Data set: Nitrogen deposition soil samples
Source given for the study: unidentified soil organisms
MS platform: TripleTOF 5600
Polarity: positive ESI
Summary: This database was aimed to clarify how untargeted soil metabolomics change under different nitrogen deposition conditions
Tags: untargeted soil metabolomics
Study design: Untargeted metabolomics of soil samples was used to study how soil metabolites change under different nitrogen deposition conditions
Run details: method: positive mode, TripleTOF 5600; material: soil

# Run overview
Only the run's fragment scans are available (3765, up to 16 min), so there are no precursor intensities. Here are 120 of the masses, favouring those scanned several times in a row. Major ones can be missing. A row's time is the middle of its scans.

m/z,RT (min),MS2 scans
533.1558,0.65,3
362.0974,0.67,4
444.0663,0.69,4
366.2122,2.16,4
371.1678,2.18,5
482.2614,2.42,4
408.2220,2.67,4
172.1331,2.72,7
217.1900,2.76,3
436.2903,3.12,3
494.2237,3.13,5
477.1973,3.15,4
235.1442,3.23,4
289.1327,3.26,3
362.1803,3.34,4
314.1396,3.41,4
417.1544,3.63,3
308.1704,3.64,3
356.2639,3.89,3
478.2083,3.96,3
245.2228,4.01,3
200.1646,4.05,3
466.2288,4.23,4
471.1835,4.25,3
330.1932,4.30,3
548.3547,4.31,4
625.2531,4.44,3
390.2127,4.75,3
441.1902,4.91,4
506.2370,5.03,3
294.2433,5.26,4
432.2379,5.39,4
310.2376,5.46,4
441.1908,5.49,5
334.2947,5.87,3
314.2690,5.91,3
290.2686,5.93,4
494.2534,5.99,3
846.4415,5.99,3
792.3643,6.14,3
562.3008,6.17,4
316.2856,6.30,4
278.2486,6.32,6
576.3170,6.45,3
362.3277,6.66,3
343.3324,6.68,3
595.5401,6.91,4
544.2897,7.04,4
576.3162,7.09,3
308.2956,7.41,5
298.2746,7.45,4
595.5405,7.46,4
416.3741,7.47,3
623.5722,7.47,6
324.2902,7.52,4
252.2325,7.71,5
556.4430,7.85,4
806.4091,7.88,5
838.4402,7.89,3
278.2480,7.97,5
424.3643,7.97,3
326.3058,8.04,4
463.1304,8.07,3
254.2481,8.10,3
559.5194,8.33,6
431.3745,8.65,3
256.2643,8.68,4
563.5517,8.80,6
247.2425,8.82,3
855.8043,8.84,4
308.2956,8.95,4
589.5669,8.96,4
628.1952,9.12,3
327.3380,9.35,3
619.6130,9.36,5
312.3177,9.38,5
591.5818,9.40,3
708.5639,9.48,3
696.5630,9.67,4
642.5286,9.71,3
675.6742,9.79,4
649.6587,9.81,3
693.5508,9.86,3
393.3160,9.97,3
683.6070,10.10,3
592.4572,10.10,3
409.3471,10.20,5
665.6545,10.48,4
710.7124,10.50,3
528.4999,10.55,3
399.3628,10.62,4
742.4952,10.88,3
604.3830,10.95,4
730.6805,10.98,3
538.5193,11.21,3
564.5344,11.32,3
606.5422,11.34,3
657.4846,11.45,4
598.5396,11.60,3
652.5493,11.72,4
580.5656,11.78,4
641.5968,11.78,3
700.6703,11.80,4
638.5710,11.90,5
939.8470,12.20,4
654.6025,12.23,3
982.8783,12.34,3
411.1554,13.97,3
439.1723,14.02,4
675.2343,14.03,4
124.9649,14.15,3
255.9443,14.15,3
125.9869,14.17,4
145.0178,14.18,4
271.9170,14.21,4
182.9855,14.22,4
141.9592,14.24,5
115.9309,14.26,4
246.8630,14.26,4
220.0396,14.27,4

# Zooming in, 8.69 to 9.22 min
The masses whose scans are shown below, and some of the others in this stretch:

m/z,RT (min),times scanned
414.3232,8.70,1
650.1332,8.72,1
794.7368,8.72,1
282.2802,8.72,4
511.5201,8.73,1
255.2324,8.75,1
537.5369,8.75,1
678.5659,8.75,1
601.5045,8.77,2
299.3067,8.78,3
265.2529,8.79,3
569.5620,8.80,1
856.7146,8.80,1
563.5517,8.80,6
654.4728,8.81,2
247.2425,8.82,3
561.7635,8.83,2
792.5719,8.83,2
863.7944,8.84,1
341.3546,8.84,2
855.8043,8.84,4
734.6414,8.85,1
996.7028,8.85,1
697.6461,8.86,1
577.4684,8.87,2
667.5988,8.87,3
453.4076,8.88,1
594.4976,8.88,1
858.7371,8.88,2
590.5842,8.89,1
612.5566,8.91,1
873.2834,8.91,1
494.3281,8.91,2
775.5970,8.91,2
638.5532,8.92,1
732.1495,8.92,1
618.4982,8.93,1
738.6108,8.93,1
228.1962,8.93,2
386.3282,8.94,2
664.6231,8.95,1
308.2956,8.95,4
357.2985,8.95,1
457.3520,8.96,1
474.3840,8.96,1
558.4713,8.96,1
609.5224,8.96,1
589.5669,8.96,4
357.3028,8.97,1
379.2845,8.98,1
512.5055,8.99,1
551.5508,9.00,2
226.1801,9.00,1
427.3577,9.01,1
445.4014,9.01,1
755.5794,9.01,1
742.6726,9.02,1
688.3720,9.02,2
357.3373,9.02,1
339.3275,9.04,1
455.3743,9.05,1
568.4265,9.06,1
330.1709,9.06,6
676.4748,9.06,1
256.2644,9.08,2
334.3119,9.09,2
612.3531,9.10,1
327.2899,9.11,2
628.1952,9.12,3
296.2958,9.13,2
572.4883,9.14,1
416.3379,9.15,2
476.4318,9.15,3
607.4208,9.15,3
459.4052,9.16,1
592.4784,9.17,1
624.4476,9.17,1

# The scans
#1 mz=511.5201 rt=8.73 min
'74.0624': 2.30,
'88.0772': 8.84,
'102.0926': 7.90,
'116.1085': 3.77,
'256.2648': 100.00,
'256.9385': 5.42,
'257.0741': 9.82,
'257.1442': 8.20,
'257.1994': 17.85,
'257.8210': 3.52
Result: Ion formula C32H67N2O2+; adduct and structure open. Class: Fatty Acyls.
Annotated peaks: 88.0772: C4H10NO+; 102.0926: C5H12NO+; 256.2648: C16H34NO+

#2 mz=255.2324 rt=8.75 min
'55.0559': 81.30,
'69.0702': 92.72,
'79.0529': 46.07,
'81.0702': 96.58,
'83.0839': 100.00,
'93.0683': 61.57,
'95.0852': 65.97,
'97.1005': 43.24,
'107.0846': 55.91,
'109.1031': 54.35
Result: Ion formula C16H31O2+; adduct and structure open. Class: Fatty Acyls. Possibly formed in the source.
Annotated peaks: 55.0559: C4H7+; 69.0702: C5H9+ (loss of C11H22O2); 79.0529: C6H7+; 81.0702: C6H9+ (loss of C10H22O2); 95.0852: C7H11+ (loss of C9H20O2); 97.1005: C7H13+ (loss of C9H18O2); 107.0846: C8H11+

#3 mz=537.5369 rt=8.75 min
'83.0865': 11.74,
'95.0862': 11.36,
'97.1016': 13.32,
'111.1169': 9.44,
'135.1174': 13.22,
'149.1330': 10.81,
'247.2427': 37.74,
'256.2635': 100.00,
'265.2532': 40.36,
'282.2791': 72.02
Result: Ion formula C34H69N2O2+; adduct and structure open. Class: Fatty Acyls.
Annotated peaks: 83.0865: C6H11+; 95.0862: C7H11+; 97.1016: C7H13+; 111.1169: C8H15+; 135.1174: C10H15+; 149.1330: C11H17+; 247.2427: C18H31+; 256.2635: C16H34NO+; 265.2532: C18H33O+; 282.2791: C18H36NO+

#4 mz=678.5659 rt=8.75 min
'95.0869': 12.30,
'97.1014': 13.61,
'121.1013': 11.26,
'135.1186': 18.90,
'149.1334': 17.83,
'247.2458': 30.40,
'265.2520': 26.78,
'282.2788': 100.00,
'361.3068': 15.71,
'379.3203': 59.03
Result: Small ions: 149.1334 C11H17+, 135.1186 C10H15+, 97.1014 C7H13+, 95.0869 C7H11+.

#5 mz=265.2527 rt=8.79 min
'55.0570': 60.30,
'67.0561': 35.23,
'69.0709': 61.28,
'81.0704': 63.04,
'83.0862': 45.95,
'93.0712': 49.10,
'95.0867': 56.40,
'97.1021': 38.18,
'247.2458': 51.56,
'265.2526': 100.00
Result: Ion C18H33O+, likely [M+H-H2O]+ of C18H34O2; structure open. Class: Fatty Acyls.
Annotated peaks: 69.0709: C5H9+ (loss of C13H24O); 81.0704: C6H9+ (loss of C12H24O); 83.0862: C6H11+ (loss of C12H22O); 93.0712: C7H9+ (loss of C11H24O); 95.0867: C7H11+ (loss of C11H22O); 97.1021: C7H13+ (loss of C11H20O); 265.2526: precursor

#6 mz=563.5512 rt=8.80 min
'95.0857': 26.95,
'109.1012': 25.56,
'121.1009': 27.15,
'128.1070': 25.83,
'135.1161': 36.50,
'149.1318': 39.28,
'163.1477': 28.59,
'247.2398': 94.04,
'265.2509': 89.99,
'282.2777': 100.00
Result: Ion formula C36H71N2O2+; adduct and structure open. Class: Fatty Acyls.
Annotated peaks: 95.0857: C7H11+; 109.1012: C8H13+; 121.1009: C9H13+; 128.1070: C7H14NO+; 135.1161: C10H15+; 149.1318: C11H17+; 163.1477: C12H19+; 247.2398: C13H31N2O2+; 265.2509: C18H33O+; 282.2777: C18H36NO+

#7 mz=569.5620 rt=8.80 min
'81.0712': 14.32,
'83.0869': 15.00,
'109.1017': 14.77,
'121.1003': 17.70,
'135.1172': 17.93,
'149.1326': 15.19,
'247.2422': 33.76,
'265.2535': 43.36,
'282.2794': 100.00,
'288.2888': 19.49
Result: Best ion formula, uncertain: C35H73N2O3+. This ion alone may not settle the call.
Annotated peaks: 81.0712: C6H9+; 83.0869: C6H11+; 109.1017: C8H13+; 121.1003: C9H13+; 135.1172: C10H15+; 149.1326: C11H17+; 247.2422: C18H31+; 265.2535: C18H33O+; 282.2794: C18H36NO+; 288.2888: C17H38NO2+

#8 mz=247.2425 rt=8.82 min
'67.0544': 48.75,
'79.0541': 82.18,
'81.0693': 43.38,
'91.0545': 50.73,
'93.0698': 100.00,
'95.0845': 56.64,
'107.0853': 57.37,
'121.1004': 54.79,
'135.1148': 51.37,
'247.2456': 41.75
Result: Appears at about the same time as scan 5, and together they fit one molecule, C18H34O2, as [M+H-H2O]+ there and [M+H-2H2O]+ here. That would make the ion C18H31+.
Annotated peaks: 67.0544: C5H7+ (loss of C13H24); 79.0541: C6H7+ (loss of C12H24); 81.0693: C6H9+ (loss of C12H22); 91.0545: C7H7+ (loss of C11H24); 93.0698: C7H9+ (loss of C11H22); 95.0845: C7H11+ (loss of C11H20); 107.0853: C8H11+ (loss of C10H20); 121.1004: C9H13+ (loss of C9H18)

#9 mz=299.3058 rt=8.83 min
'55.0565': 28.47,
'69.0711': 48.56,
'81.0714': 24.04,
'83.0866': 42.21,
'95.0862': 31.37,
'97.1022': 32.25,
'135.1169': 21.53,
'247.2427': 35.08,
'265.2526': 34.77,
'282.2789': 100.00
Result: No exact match. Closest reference: FA 18:1 amide ([M+H]+ 282.2791), shifted by +17.0265 (+H3N). (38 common, 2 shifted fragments) Ion formula C18H39N2O+. Likely change: ammonia added, most simply the ammonium adduct of the same compound.
Annotated peaks: 69.0711: C5H9+; 81.0714: C6H9+; 83.0866: C6H11+; 95.0862: C7H11+; 97.1022: C7H13+; 135.1169: C10H15+; 282.2789: C18H36NO+ (loss of NH3)

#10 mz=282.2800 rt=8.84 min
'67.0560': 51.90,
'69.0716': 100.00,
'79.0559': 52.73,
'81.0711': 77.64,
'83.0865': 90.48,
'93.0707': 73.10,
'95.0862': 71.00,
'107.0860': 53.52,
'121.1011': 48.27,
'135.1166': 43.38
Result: Ion formula C18H36NO+; adduct and structure open.
Annotated peaks: 69.0716: C5H9+; 79.0559: C6H7+; 81.0711: C6H9+; 83.0865: C6H11+ (loss of C12H25NO); 93.0707: C7H9+; 95.0862: C7H11+ (loss of C11H25NO); 107.0860: C8H11+; 121.1011: C9H13+; 135.1166: C10H15+

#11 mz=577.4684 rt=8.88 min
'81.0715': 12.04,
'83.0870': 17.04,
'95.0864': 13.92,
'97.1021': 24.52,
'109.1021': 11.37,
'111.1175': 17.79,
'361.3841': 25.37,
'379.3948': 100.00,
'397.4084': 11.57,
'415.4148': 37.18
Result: C32H64O8, [M+H]+: CC(O)CCCCCCCCCCCCCCCCCCCCCC(O)CCOC1OC(CO)C(O)C(O)C1O or an isomer (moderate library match). Branching and double-bond position are not determined by this spectrum. Class: Lipids and lipid-like molecules / Fatty Acyls.
Annotated peaks: 95.0864: C7H11+; 97.1021: C7H13+; 109.1021: C8H13+; 111.1175: C8H15+; 379.3948: C26H51O+ (loss of C6H14O7); 397.4084: C26H53O2+ (loss of C6H12O6); 415.4148: C26H55O3+ (loss of C6H10O5)

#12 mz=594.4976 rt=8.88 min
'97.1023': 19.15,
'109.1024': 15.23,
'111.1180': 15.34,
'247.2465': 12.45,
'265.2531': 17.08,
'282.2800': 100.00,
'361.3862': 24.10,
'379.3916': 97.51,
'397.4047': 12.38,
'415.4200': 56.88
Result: Comes out with scan 11, and the two masses fit one molecule, C32H64O8, as [M+H]+ there and [M+NH4]+ here. That would make the ion C32H68NO8+.
Annotated peaks: 97.1023: C7H13+; 109.1024: C8H13+; 111.1180: C8H15+; 265.2531: C18H33O+; 282.2800: C18H36NO+; 397.4047: C26H53O2+ (loss of C6H15NO6)

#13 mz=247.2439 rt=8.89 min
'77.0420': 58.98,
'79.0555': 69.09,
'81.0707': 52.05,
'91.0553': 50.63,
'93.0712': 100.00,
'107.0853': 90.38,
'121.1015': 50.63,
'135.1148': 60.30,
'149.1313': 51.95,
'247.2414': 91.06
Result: Comes out with scan 5, and together they fit one molecule, C18H34O2, as [M+H-H2O]+ there and [M+H-2H2O]+ here. That would make the ion C18H31+.
Annotated peaks: 79.0555: C6H7+ (loss of C12H24); 81.0707: C6H9+ (loss of C12H22); 91.0553: C7H7+ (loss of C11H24); 93.0712: C7H9+ (loss of C11H22); 107.0853: C8H11+ (loss of C10H20); 121.1015: C9H13+ (loss of C9H18); 149.1313: C11H17+ (loss of C7H14); 247.2414: precursor

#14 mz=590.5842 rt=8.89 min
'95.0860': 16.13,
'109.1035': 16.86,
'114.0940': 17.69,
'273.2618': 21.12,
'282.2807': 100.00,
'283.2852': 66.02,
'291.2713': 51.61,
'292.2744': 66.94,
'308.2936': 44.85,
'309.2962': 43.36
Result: Small ions: 95.0860 C7H11+. Tentative formulas, best first: C39H76NO2+, score 0.31.

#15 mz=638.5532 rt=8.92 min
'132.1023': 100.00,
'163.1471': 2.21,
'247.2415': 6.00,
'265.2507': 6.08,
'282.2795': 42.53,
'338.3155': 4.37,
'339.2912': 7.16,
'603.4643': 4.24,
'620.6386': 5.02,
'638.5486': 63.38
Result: Tentative formulas, best first: C42H72NO3+, score 0.51. Assuming C42H72NO3+: assigned ions: 339.2912 C21H39O3+, 282.2795 C18H36NO+, 265.2507 C18H33O+, 247.2415 C18H31+, 132.1023 C6H14NO2+.

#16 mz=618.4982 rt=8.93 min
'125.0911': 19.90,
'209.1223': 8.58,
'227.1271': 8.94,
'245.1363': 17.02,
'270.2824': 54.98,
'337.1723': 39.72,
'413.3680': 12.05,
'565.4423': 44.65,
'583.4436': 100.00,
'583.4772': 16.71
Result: Best ion formula, uncertain: C34H68NO8+. This ion alone may not settle the call.

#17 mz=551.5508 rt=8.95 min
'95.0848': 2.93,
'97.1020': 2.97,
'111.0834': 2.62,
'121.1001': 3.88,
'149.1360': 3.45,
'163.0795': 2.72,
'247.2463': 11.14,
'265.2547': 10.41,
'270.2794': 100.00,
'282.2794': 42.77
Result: Ion formula C35H71N2O2+; adduct and structure open.
Annotated peaks: 265.2547: C18H33O+; 270.2794: C17H36NO+; 282.2794: C18H36NO+

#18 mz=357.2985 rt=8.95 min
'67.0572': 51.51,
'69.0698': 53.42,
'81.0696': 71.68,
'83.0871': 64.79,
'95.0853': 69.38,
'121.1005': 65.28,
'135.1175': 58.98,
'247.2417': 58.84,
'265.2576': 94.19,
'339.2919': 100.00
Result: Lipid MG 18:1 (C21H40O4, [M+H]+); chains and positions are not fixed.
Annotated peaks: 69.0698: C5H9+; 81.0696: C6H9+; 83.0871: C6H11+; 95.0853: C7H11+; 121.1005: C9H13+; 135.1175: C10H15+; 247.2417: C18H31+; 339.2919: C21H39O3+ (loss of H2O)

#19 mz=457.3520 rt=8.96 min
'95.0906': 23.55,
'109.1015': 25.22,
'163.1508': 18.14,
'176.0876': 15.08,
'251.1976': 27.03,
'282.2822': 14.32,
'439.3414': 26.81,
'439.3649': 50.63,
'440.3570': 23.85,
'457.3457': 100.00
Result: Mass differences fit H2O to 439.3414. Small ions: 109.1015 C8H13+.

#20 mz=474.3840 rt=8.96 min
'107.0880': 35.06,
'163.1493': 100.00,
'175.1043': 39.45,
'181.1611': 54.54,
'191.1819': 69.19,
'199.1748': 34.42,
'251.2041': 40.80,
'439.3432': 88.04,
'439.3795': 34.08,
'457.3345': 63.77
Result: Small ions: 163.1493 C12H19+.

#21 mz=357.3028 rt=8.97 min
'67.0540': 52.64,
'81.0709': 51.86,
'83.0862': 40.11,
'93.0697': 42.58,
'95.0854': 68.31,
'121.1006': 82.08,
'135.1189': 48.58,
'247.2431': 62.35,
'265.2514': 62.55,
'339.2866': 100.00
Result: [M+H]+ of MG 18:1, C21H40O4; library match, given at the level the spectrum supports. The chain is known only by its carbons and double bonds. Compound class: monoacylglycerol.
Annotated peaks: 67.0540: C5H7+; 81.0709: C6H9+; 83.0862: C6H11+; 93.0697: C7H9+; 95.0854: C7H11+; 121.1006: C9H13+; 247.2431: C18H31+; 265.2514: C18H33O+ (loss of C3H8O3); 339.2866: C21H39O3+ (loss of H2O)

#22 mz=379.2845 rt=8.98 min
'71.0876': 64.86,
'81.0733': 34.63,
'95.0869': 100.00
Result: Comes out with scan 21, and together they fit one molecule, C21H40O4, as [M+H]+ there and [M+Na]+ here. Lipid MG 18:1 (C21H40O4, [M+Na]+); chains and positions are not fixed. This ion alone may not settle the call.
Annotated peaks: 95.0869: C7H11+

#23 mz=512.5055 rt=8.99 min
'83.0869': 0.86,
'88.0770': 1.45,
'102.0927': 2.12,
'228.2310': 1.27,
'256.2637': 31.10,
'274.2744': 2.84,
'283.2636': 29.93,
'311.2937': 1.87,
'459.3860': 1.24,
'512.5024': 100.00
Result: Ion formula C32H66NO3+; adduct and structure open.
Annotated peaks: 88.0770: C4H10NO+; 102.0927: C5H12NO+; 228.2310: C14H30NO+; 256.2637: C16H34NO+; 274.2744: C16H36NO2+; 283.2636: C18H35O2+; 311.2937: C20H39O2+; 512.5024: precursor

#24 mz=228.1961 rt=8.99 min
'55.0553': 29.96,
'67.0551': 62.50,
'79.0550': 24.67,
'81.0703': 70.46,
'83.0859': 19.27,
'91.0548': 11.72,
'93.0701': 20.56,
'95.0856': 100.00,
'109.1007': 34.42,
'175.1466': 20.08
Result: Ion formula C13H26NO2+; adduct and structure open.
Annotated peaks: 55.0553: C4H7+ (loss of C9H19NO2); 67.0551: C5H7+ (loss of C8H19NO2); 79.0550: C6H7+; 81.0703: C6H9+ (loss of C7H17NO2); 83.0859: C6H11+ (loss of C7H15NO2); 91.0548: C7H7+; 93.0701: C7H9+; 95.0856: C7H11+ (loss of C6H15NO2); 109.1007: C8H13+ (loss of C5H13NO2)

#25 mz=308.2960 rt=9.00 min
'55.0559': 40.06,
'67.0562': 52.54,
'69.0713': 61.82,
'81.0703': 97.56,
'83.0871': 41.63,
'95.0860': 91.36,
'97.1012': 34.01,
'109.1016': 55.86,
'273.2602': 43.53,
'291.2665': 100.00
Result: Ion formula C20H38NO+; adduct and structure open.
Annotated peaks: 55.0559: C4H7+; 69.0713: C5H9+; 81.0703: C6H9+; 83.0871: C6H11+; 95.0860: C7H11+; 97.1012: C7H13+; 109.1016: C8H13+ (loss of C12H25NO); 273.2602: C20H33+ (loss of H2O + NH3); 291.2665: C20H35O+ (loss of NH3)

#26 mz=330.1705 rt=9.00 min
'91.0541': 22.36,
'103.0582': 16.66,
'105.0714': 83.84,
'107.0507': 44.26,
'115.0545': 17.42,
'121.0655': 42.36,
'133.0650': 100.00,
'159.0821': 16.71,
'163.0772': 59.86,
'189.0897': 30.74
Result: Formula C19H20O4, ion [M+NH4]+. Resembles 2,2`-{Methylenebis[(4,1-phenylene)oxymethylene]}bis(oxirane) (c1cc(OCC2CO2)ccc1Cc1ccc(OCC2CO2)cc1) but not peak for peak; possibly an isomer.
Annotated peaks: 91.0541: C7H7+; 107.0507: C7H7O+; 115.0545: C9H7+; 121.0655: C8H9O+; 133.0650: C9H9O+ (loss of C10H15NO3); 159.0821: C11H11O+ (loss of C8H13NO3); 163.0772: C10H11O2+ (loss of C9H13NO2); 189.0897: C12H13O2+ (loss of C7H11NO2)

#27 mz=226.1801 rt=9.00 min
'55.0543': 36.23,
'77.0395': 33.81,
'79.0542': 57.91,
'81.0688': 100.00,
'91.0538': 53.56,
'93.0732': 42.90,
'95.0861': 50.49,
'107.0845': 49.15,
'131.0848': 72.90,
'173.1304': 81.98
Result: Ion formula C13H24NO2+; adduct and structure open.
Annotated peaks: 55.0543: C4H7+ (loss of C9H17NO2); 77.0395: C6H5+; 79.0542: C6H7+ (loss of C7H17NO2); 81.0688: C6H9+ (loss of C7H15NO2); 91.0538: C7H7+; 95.0861: C7H11+ (loss of C6H13NO2); 107.0845: C8H11+ (loss of C5H13NO2); 131.0848: C10H11+

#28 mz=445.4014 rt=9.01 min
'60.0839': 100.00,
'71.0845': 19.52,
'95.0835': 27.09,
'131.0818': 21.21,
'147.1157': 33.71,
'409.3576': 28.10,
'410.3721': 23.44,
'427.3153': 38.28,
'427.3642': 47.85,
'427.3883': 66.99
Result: Mass differences fit H2O to 427.3883. Small ions: 71.0845 C5H11+.

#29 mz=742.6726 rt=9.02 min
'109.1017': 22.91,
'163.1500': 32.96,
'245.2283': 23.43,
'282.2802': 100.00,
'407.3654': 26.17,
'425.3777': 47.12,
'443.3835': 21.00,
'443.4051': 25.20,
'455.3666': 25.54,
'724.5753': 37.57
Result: Small ions: 163.1500 C12H19+, 109.1017 C8H13+.

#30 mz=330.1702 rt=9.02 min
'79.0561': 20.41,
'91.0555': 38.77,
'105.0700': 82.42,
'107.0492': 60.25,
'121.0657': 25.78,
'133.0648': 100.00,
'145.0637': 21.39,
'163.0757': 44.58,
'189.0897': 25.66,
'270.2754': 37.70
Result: C19H20O4, [M+NH4]+: 2,2`-{Methylenebis[(4,1-phenylene)oxymethylene]}bis(oxirane) or an isomer (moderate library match). c1cc(OCC2CO2)ccc1Cc1ccc(OCC2CO2)cc1.
Annotated peaks: 91.0555: C7H7+; 107.0492: C7H7O+; 121.0657: C8H9O+; 133.0648: C9H9O+ (loss of C10H15NO3); 145.0637: C10H9O+ (loss of C9H15NO3); 163.0757: C10H11O2+ (loss of C9H13NO2); 189.0897: C12H13O2+ (loss of C7H11NO2)

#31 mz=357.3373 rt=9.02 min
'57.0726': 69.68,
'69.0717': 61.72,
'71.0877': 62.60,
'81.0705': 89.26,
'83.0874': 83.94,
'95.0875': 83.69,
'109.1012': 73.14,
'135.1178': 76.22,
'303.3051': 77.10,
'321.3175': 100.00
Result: Ion C22H45O3+, likely [M+H]+ of C22H44O3; structure open. Class: Fatty Acyls.
Candidates for C22H44O3 [M+H]+, with the chance of each: 22-hydroxydocosanoate, O=C(O)CCCCCCCCCCCCCCCCCCCCCO, p=24%; none of these, p=76%
Annotated peaks: 81.0705: C6H9+; 109.1012: C8H13+; 135.1178: C10H15+; 303.3051: C22H39+ (loss of 3 H2O); 321.3175: C22H41O+ (loss of 2 H2O)

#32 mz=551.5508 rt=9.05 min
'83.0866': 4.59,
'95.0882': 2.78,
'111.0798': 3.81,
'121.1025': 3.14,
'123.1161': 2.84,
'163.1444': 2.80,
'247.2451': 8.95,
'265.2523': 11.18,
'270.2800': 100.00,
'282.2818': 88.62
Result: Ion formula C35H71N2O2+; adduct and structure open.
Annotated peaks: 83.0866: C6H11+; 265.2523: C18H33O+; 270.2800: C17H36NO+; 282.2818: C18H36NO+

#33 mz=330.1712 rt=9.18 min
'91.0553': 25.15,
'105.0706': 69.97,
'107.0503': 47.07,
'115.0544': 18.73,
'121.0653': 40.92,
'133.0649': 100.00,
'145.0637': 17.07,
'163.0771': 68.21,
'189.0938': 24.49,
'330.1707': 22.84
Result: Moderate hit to 2,2`-{Methylenebis[(4,1-phenylene)oxymethylene]}bis(oxirane), c1cc(OCC2CO2)ccc1Cc1ccc(OCC2CO2)cc1; C19H20O4 as [M+NH4]+. The formula is firmer than the structure.
Annotated peaks: 91.0553: C7H7+; 107.0503: C7H7O+; 115.0544: C9H7+; 121.0653: C8H9O+; 133.0649: C9H9O+ (loss of C10H15NO3); 145.0637: C10H9O+ (loss of C9H15NO3); 163.0771: C10H11O2+ (loss of C9H13NO2); 330.1707: precursor

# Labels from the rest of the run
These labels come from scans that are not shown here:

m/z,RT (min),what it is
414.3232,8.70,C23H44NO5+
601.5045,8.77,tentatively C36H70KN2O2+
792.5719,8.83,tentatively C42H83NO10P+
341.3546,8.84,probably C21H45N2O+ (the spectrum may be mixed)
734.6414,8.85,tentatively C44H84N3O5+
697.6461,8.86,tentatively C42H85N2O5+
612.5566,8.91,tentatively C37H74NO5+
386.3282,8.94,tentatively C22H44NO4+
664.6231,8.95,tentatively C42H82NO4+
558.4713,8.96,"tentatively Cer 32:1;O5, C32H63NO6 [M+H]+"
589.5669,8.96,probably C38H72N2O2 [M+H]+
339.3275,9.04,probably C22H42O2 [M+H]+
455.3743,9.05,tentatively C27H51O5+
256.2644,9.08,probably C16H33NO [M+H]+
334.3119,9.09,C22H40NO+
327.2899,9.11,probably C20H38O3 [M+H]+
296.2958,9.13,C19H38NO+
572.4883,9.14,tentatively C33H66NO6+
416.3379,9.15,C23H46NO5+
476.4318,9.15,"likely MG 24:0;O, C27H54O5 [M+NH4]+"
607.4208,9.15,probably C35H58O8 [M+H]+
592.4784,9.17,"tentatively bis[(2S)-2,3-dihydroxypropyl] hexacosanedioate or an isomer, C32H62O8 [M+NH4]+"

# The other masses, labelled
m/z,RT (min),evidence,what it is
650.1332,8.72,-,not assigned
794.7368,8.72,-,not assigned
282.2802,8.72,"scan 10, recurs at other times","C18H36NO+ (perhaps background, or a peak's tail)"
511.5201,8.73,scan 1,C32H67N2O2+
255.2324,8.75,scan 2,C16H31O2+
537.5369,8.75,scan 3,C34H69N2O2+
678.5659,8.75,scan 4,not assigned
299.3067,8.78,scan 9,C18H39N2O+
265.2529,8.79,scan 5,probably C18H34O2 [M+H-H2O]+
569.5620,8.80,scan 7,tentatively C35H73N2O3+
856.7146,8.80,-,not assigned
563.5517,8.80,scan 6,C36H71N2O2+
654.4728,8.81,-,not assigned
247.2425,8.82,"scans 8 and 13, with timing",probably [M+H-2H2O]+ of the molecule that gives 265.2529 (C18H34O2)
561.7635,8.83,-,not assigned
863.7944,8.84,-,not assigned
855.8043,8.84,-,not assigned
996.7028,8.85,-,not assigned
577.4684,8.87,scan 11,"tentatively CC(O)CCCCCCCCCCCCCCCCCCCCCC(O)CCOC1OC(CO)C(O)C(O)C1O or an isomer, C32H64O8 [M+H]+"
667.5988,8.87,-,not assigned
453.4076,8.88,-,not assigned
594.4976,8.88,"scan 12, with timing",probably [M+NH4]+ of the molecule that gives 577.4684 (C32H64O8)
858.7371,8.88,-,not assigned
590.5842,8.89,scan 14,not assigned
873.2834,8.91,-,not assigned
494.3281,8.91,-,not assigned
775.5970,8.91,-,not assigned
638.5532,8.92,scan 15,not assigned
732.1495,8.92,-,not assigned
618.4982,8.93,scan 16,tentatively C34H68NO8+
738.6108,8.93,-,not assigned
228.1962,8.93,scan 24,C13H26NO2+
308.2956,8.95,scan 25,C20H38NO+
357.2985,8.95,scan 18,"MG 18:1, C21H40O4 [M+H]+"
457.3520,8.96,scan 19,not assigned
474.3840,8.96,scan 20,not assigned
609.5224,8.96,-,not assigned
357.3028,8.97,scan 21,"putatively MG 18:1, C21H40O4 [M+H]+"
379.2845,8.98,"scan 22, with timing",probably [M+Na]+ of the molecule that gives 357.3028 (putatively MG 18:1)
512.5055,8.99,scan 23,C32H66NO3+
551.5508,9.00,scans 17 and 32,C35H71N2O2+
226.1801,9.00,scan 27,C13H24NO2+
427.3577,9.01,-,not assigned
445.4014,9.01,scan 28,not assigned
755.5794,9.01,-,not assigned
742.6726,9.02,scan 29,not assigned
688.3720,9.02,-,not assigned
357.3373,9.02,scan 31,probably C22H44O3 [M+H]+
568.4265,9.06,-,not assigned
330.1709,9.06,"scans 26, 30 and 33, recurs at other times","tentatively 2,2`-{Methylenebis[(4,1-phenylene)oxymethylene]}bis(oxirane) or an isomer, C19H20O4 [M+NH4]+, usually a lab contaminant (perhaps background, or a peak's tail)"
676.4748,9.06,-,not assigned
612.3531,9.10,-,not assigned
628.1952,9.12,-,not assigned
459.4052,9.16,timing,probably [M+H]+ of the molecule that gives 476.4318 (likely MG 24:0;O)
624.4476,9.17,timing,probably [M+NH4]+ of the molecule that gives 607.4208 (C35H58O8)

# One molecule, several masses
- At 8.79 min, 2 masses probably come from one molecule, C18H34O2: 265.2529 [M+H-H2O]+ and 247.2425 [M+H-2H2O]+.
- At 8.87 min, 2 masses probably come from one molecule, tentatively CC(O)CCCCCCCCCCCCCCCCCCCCCC(O)CCOC1OC(CO)C(O)C(O)C1O or an isomer (C32H64O8): 577.4684 [M+H]+ and 594.4976 [M+NH4]+.
- At 8.97 min, 2 masses probably come from one molecule, putatively MG 18:1 (C21H40O4): 357.3028 [M+H]+ and 379.2845 [M+Na]+.
- At 9.15 min, 2 masses probably come from one molecule, likely MG 24:0;O (C27H54O5): 476.4318 [M+NH4]+ and 459.4052 [M+H]+.
- At 9.15 min, 2 masses probably come from one molecule, C35H58O8: 607.4208 [M+H]+ and 624.4476 [M+NH4]+.